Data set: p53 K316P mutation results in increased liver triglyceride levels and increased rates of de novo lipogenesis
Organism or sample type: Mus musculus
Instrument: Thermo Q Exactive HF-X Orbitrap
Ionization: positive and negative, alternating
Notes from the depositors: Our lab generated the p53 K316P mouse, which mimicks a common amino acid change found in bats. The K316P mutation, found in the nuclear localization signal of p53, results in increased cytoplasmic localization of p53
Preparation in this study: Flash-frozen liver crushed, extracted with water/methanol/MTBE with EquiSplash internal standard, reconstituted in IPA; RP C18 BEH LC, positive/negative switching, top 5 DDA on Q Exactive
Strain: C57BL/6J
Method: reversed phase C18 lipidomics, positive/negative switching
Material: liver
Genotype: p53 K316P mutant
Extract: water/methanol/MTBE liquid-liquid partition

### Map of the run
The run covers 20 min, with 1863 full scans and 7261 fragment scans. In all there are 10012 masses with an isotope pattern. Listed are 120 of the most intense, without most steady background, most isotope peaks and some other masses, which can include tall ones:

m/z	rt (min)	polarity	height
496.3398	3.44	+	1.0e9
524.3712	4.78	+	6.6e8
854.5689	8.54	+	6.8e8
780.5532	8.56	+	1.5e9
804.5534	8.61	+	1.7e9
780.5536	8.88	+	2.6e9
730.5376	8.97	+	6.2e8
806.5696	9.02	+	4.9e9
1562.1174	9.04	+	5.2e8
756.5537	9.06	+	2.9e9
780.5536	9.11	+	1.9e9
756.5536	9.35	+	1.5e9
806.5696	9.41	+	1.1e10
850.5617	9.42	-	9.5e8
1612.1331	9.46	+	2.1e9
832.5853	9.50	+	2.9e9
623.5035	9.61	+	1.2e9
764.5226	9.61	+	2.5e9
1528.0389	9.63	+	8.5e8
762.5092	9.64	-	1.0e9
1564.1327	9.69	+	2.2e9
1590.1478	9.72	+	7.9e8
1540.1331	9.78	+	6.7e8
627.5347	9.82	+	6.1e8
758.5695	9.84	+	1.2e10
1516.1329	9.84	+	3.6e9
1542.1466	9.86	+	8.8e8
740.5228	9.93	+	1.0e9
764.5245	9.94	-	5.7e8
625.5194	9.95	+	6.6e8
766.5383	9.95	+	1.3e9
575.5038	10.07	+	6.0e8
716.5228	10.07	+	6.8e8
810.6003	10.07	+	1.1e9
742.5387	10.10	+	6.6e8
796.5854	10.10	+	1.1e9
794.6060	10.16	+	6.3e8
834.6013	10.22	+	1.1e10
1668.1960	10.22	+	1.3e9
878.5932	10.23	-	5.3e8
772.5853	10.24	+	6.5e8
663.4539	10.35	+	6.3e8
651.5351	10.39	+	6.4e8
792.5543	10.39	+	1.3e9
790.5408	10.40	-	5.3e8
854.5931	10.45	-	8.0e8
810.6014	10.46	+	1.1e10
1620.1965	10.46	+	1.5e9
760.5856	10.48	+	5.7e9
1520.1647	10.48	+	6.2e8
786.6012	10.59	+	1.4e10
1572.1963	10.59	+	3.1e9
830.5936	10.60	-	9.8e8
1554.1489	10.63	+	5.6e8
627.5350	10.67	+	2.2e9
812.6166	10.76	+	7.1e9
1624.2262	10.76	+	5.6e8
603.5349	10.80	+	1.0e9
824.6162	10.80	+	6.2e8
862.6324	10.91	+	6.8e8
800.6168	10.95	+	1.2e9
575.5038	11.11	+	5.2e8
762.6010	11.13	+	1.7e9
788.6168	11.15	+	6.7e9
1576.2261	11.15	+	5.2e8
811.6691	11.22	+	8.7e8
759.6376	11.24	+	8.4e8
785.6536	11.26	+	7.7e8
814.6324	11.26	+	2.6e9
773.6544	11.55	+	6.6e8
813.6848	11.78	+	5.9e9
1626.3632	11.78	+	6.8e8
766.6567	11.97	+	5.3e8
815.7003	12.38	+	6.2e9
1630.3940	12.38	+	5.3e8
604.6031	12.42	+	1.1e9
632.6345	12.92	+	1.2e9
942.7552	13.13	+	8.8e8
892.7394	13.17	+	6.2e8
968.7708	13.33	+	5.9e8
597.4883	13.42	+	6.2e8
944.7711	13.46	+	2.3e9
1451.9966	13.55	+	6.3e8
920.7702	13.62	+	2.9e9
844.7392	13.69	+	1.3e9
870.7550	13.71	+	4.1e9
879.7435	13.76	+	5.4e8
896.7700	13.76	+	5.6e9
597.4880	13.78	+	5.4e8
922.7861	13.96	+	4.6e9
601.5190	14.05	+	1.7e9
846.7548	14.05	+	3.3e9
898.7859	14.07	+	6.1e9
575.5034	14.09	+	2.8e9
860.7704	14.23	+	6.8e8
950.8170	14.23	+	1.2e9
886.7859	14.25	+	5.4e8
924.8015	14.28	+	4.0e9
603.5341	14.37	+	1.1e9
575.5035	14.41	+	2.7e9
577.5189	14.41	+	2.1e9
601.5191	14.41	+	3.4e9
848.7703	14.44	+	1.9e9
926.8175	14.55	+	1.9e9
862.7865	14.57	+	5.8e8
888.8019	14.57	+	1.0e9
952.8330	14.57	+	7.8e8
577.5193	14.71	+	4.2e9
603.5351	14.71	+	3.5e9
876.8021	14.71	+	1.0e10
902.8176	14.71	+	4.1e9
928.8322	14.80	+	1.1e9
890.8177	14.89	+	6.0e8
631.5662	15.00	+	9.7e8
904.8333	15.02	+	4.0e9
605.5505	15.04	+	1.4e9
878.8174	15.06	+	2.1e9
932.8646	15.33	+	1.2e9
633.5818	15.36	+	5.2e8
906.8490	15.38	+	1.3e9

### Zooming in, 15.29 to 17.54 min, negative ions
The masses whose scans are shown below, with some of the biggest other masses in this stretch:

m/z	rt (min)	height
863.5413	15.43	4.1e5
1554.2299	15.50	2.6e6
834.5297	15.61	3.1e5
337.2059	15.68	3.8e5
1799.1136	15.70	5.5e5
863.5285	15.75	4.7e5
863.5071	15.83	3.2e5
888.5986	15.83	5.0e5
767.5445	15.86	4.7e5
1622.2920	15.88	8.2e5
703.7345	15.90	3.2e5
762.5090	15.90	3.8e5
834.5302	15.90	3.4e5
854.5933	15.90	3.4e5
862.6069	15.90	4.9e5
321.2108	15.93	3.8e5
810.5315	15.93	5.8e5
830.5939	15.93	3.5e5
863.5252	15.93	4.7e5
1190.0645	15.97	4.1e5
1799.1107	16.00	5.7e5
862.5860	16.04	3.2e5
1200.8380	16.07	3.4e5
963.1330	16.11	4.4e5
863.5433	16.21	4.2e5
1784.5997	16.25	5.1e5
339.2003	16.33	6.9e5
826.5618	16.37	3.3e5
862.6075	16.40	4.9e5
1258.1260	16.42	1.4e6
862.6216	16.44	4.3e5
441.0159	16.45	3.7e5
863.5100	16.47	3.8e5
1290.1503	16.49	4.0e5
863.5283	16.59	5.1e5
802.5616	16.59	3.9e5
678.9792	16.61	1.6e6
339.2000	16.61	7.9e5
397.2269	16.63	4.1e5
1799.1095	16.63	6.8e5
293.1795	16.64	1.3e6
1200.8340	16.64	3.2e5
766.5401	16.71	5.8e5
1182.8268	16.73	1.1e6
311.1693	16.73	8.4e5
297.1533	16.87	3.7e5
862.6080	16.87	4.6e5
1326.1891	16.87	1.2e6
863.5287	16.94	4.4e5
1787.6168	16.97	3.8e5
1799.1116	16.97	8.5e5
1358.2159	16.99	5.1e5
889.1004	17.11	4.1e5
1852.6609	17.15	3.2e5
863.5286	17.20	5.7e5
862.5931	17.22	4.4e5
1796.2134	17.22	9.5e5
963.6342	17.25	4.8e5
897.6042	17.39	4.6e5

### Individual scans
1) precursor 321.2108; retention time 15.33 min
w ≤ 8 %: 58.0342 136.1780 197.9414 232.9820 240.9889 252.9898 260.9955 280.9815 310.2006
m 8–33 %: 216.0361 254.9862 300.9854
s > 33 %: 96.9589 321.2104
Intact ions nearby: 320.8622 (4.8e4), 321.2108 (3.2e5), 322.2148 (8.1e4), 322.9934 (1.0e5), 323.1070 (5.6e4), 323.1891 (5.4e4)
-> Ion C16H33O4S-, likely [M-H]- of C16H34O4S; structure open.

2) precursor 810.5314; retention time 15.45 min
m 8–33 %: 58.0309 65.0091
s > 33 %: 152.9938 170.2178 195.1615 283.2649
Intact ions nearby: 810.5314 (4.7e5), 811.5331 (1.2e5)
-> Best ion formula, uncertain: C44H77NO10P-. A better scan would help confirm this.

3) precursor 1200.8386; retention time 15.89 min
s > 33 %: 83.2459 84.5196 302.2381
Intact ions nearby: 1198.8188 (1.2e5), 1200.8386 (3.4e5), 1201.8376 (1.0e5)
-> Ion C62H110N11O12-, likely [M-H]- of C62H111N11O12; structure open. A better scan would help confirm this. Confidence 0.76.
Peak formulas, by exact mass: 302.2381 C19H30N2O-•

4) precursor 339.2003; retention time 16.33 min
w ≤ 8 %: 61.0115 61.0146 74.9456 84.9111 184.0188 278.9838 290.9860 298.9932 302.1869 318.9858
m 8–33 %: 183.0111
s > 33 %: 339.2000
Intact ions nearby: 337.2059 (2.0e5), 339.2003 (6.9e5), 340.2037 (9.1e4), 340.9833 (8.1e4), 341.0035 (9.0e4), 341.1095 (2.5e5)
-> Ion C19H31O3S-, likely [M-H]- of C19H32O3S; structure open.

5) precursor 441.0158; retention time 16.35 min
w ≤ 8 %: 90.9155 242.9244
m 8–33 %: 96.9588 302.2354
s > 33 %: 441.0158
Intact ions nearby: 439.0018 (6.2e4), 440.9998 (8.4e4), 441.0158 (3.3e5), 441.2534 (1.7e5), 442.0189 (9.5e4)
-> Likely inorganic or metal-containing ion. Confidence 0.65.

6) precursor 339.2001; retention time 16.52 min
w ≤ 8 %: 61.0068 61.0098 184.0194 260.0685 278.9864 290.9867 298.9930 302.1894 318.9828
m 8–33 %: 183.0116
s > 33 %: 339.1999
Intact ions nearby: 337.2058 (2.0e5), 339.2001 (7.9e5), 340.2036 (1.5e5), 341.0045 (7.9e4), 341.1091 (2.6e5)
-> Ion C19H31O3S-, likely [M-H]- of C19H32O3S; structure open.

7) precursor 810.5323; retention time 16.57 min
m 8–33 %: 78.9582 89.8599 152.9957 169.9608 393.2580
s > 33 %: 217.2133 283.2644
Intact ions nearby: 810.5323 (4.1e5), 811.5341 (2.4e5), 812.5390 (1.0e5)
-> Best ion formula, uncertain: C44H77NO10P-. A better scan would help confirm this.

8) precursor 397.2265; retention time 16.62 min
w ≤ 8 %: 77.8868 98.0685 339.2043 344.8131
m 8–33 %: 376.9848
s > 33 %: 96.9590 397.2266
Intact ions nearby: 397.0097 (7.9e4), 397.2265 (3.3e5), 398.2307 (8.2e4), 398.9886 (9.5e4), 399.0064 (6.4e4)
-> Best ion formula, uncertain: C18H37O7S-. This ion alone may not settle the call.

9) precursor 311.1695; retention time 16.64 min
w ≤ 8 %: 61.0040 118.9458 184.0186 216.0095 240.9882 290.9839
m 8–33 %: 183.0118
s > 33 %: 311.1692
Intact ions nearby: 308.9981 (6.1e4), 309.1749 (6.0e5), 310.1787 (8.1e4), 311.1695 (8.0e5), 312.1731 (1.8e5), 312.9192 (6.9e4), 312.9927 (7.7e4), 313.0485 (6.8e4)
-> Ion C17H27O3S-, likely [M-H]- of C17H28O3S; structure open. Confidence 0.95. Class: Benzene and substituted derivatives.
Peak formulas, by exact mass: 183.0118 C8H7O3S-; 311.1692 precursor
Candidates for C17H28O3S [M-H]-, with the chance of each: C11-LAS, CCCCCCC(CCCC)c1ccc(S(=O)(=O)O)cc1 (7%); 4-undecan-2-ylbenzenesulfonic acid, CCCCCCCCCC(C)c1ccc(S(=O)(=O)O)cc1 (6%); 4-undecan-3-ylbenzenesulfonic acid, CCCCCCCCC(CC)c1ccc(S(=O)(=O)O)cc1 (6%); other (81%)

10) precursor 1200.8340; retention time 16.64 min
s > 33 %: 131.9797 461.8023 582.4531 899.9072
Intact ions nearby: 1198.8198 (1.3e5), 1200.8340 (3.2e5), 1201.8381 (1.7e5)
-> Best ion formula, uncertain: C62H110N11O12-. Some main peaks are unassigned, so the spectrum may be mixed.

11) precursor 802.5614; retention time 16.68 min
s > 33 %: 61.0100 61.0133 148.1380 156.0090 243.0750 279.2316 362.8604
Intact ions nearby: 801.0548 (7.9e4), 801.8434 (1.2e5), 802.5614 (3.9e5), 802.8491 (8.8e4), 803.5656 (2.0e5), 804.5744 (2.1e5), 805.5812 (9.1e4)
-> Best ion formula, uncertain: C43H81NO10P-.

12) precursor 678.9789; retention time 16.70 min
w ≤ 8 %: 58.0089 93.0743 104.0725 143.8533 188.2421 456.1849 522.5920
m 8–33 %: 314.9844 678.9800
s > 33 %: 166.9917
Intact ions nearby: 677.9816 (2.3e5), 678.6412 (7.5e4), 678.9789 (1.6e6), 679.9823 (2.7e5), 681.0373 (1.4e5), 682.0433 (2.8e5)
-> Tentative formulas, best first: C17H16N2O25P- 0.18.

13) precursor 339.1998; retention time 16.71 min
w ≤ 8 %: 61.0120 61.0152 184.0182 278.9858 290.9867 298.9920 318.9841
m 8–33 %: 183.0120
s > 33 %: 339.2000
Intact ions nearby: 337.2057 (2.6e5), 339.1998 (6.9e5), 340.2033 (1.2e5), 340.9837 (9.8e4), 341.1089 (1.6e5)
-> Ion C19H31O3S-, likely [M-H]- of C19H32O3S; structure open. Confidence 0.79. Class: Benzene and substituted derivatives.
Peak formulas, by exact mass: 61.0120 C2H5S-; 183.0120 C8H7O3S-; 339.2000 precursor
Candidates for C19H32O3S [M-H]-, with the chance of each: 4-tridecan-3-ylbenzenesulfonic acid, CCCCCCCCCCC(CC)c1ccc(S(=O)(=O)O)cc1 (6%); 4-tridecan-4-ylbenzenesulfonic acid, CCCCCCCCCC(CCC)c1ccc(S(=O)(=O)O)cc1 (4%); 4-tridecan-7-ylbenzenesulfonic acid, CCCCCCC(CCCCCC)c1ccc(S(=O)(=O)O)cc1 (3%); 4-tridecan-5-ylbenzenesulfonic acid, CCCCCCCCC(CCCC)c1ccc(S(=O)(=O)O)cc1 (3%); 4-tridecan-6-ylbenzenesulfonic acid, CCCCCCCC(CCCCC)c1ccc(S(=O)(=O)O)cc1 (3%); other (81%)

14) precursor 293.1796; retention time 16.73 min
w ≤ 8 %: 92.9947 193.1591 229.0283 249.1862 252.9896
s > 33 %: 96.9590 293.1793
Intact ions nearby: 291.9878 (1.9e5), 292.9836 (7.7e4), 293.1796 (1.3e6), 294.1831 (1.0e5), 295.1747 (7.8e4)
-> Ion C14H29O4S-, likely [M-H]- of C14H30O4S; structure open.

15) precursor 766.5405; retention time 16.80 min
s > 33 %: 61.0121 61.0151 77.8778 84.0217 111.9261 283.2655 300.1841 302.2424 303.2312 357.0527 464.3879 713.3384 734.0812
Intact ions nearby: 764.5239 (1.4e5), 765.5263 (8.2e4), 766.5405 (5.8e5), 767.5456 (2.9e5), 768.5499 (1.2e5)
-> Best ion formula, uncertain: C43H77NO8P-. Some main peaks are unassigned, so the spectrum may be mixed.

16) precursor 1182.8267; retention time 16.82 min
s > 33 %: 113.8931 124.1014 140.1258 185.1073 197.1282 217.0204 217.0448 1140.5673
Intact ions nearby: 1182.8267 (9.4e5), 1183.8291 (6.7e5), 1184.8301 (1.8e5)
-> Best ion formula, uncertain: C62H108N11O11-. This ion alone may not settle the call. Confidence 0.62.

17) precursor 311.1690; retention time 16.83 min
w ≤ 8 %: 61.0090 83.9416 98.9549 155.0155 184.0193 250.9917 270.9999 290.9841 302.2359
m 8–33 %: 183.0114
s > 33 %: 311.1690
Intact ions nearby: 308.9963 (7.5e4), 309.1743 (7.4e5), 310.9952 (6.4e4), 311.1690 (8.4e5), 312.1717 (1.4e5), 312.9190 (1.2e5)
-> Composition C17H27O3S-; not identified further.

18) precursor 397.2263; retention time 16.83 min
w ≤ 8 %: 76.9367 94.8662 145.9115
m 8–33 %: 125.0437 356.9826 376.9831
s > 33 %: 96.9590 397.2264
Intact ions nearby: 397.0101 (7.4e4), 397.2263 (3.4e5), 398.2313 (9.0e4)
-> Best ion formula, uncertain: C18H37O7S-. This ion alone may not settle the call.

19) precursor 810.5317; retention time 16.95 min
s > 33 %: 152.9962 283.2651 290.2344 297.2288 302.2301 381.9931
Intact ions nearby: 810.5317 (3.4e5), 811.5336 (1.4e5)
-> Best ion formula, uncertain: C44H77NO10P-. Confidence 0.72. Class: Glycerophospholipids. A better scan would help confirm this.
Peak formulas, by exact mass: 152.9962 C3H6O5P-; 283.2651 C18H35O2-; 290.2344 C15H32NO4-

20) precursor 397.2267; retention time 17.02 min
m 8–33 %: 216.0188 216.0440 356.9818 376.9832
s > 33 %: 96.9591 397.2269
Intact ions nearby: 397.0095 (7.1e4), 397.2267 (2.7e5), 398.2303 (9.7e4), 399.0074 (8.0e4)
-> Best ion formula, uncertain: C18H37O7S-. This ion alone may not settle the call.

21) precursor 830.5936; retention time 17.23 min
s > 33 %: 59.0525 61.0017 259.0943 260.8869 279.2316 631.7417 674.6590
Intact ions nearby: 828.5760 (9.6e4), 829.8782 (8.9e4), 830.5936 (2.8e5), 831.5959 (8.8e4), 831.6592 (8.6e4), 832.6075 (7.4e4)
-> Best ion formula, uncertain: C45H85NO10P-. Some main peaks are unassigned, so the spectrum may be mixed.

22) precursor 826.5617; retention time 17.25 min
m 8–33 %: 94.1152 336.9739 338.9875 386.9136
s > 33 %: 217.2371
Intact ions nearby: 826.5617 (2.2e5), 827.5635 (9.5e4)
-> Best ion formula, uncertain: C45H81NO10P-. Some main peaks are unassigned, so the spectrum may be mixed.

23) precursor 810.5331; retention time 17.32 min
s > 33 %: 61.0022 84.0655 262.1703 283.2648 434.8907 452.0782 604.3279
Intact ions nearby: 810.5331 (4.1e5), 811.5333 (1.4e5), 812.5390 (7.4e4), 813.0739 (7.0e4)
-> Best ion formula, uncertain: C44H77NO10P-. A better scan would help confirm this.

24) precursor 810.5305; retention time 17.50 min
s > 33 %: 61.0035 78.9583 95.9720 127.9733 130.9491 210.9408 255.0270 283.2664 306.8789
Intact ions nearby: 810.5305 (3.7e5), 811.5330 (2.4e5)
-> Best ion formula, uncertain: C44H77NO10P-. Some main peaks are unassigned, so the spectrum may be mixed.

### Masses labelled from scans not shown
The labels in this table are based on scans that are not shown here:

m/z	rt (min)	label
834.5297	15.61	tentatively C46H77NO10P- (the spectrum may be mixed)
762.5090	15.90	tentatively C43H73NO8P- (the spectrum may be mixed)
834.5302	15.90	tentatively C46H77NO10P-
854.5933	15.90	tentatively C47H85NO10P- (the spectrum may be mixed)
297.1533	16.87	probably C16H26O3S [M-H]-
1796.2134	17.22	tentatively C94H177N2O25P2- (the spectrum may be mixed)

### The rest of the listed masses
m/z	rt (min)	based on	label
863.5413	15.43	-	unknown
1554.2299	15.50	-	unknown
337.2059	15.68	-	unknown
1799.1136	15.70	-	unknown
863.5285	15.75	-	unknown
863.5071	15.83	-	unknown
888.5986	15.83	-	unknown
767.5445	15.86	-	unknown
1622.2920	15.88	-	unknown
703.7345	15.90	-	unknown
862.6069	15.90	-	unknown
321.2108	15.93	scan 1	probably C16H34O4S [M-H]-
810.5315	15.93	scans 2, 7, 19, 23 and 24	tentatively C44H77NO10P-
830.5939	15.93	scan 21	tentatively C45H85NO10P- (the spectrum may be mixed)
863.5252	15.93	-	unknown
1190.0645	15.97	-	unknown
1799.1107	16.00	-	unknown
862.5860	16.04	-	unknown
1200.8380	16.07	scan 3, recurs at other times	probably C62H111N11O12 [M-H]- (perhaps background, or a peak's tail)
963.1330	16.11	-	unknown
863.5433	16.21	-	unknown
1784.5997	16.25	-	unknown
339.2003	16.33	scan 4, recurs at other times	probably C19H32O3S [M-H]- (perhaps background, or a peak's tail)
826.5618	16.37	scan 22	tentatively C45H81NO10P- (the spectrum may be mixed)
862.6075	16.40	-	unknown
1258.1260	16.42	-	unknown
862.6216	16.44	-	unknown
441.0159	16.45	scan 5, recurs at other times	probably an inorganic or metal-containing ion (perhaps background, or a peak's tail)
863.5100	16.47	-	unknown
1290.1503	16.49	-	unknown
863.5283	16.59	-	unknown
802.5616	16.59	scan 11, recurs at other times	tentatively C43H81NO10P- (perhaps background, or a peak's tail)
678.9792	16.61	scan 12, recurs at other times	unknown (perhaps background, or a peak's tail)
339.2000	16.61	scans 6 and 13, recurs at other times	probably C19H32O3S [M-H]- (perhaps background, or a peak's tail)
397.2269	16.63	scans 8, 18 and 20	tentatively C18H37O7S-
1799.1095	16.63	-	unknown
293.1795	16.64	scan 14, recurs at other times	probably C14H30O4S [M-H]- (perhaps background, or a peak's tail)
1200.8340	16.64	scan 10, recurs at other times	tentatively C62H110N11O12- (the spectrum may be mixed) (perhaps background, or a peak's tail)
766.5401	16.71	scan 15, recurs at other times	tentatively C43H77NO8P- (the spectrum may be mixed) (perhaps background, or a peak's tail)
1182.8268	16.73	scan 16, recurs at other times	tentatively C62H108N11O11- (perhaps background, or a peak's tail)
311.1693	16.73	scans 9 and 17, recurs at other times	probably C17H28O3S [M-H]- (perhaps background, or a peak's tail)
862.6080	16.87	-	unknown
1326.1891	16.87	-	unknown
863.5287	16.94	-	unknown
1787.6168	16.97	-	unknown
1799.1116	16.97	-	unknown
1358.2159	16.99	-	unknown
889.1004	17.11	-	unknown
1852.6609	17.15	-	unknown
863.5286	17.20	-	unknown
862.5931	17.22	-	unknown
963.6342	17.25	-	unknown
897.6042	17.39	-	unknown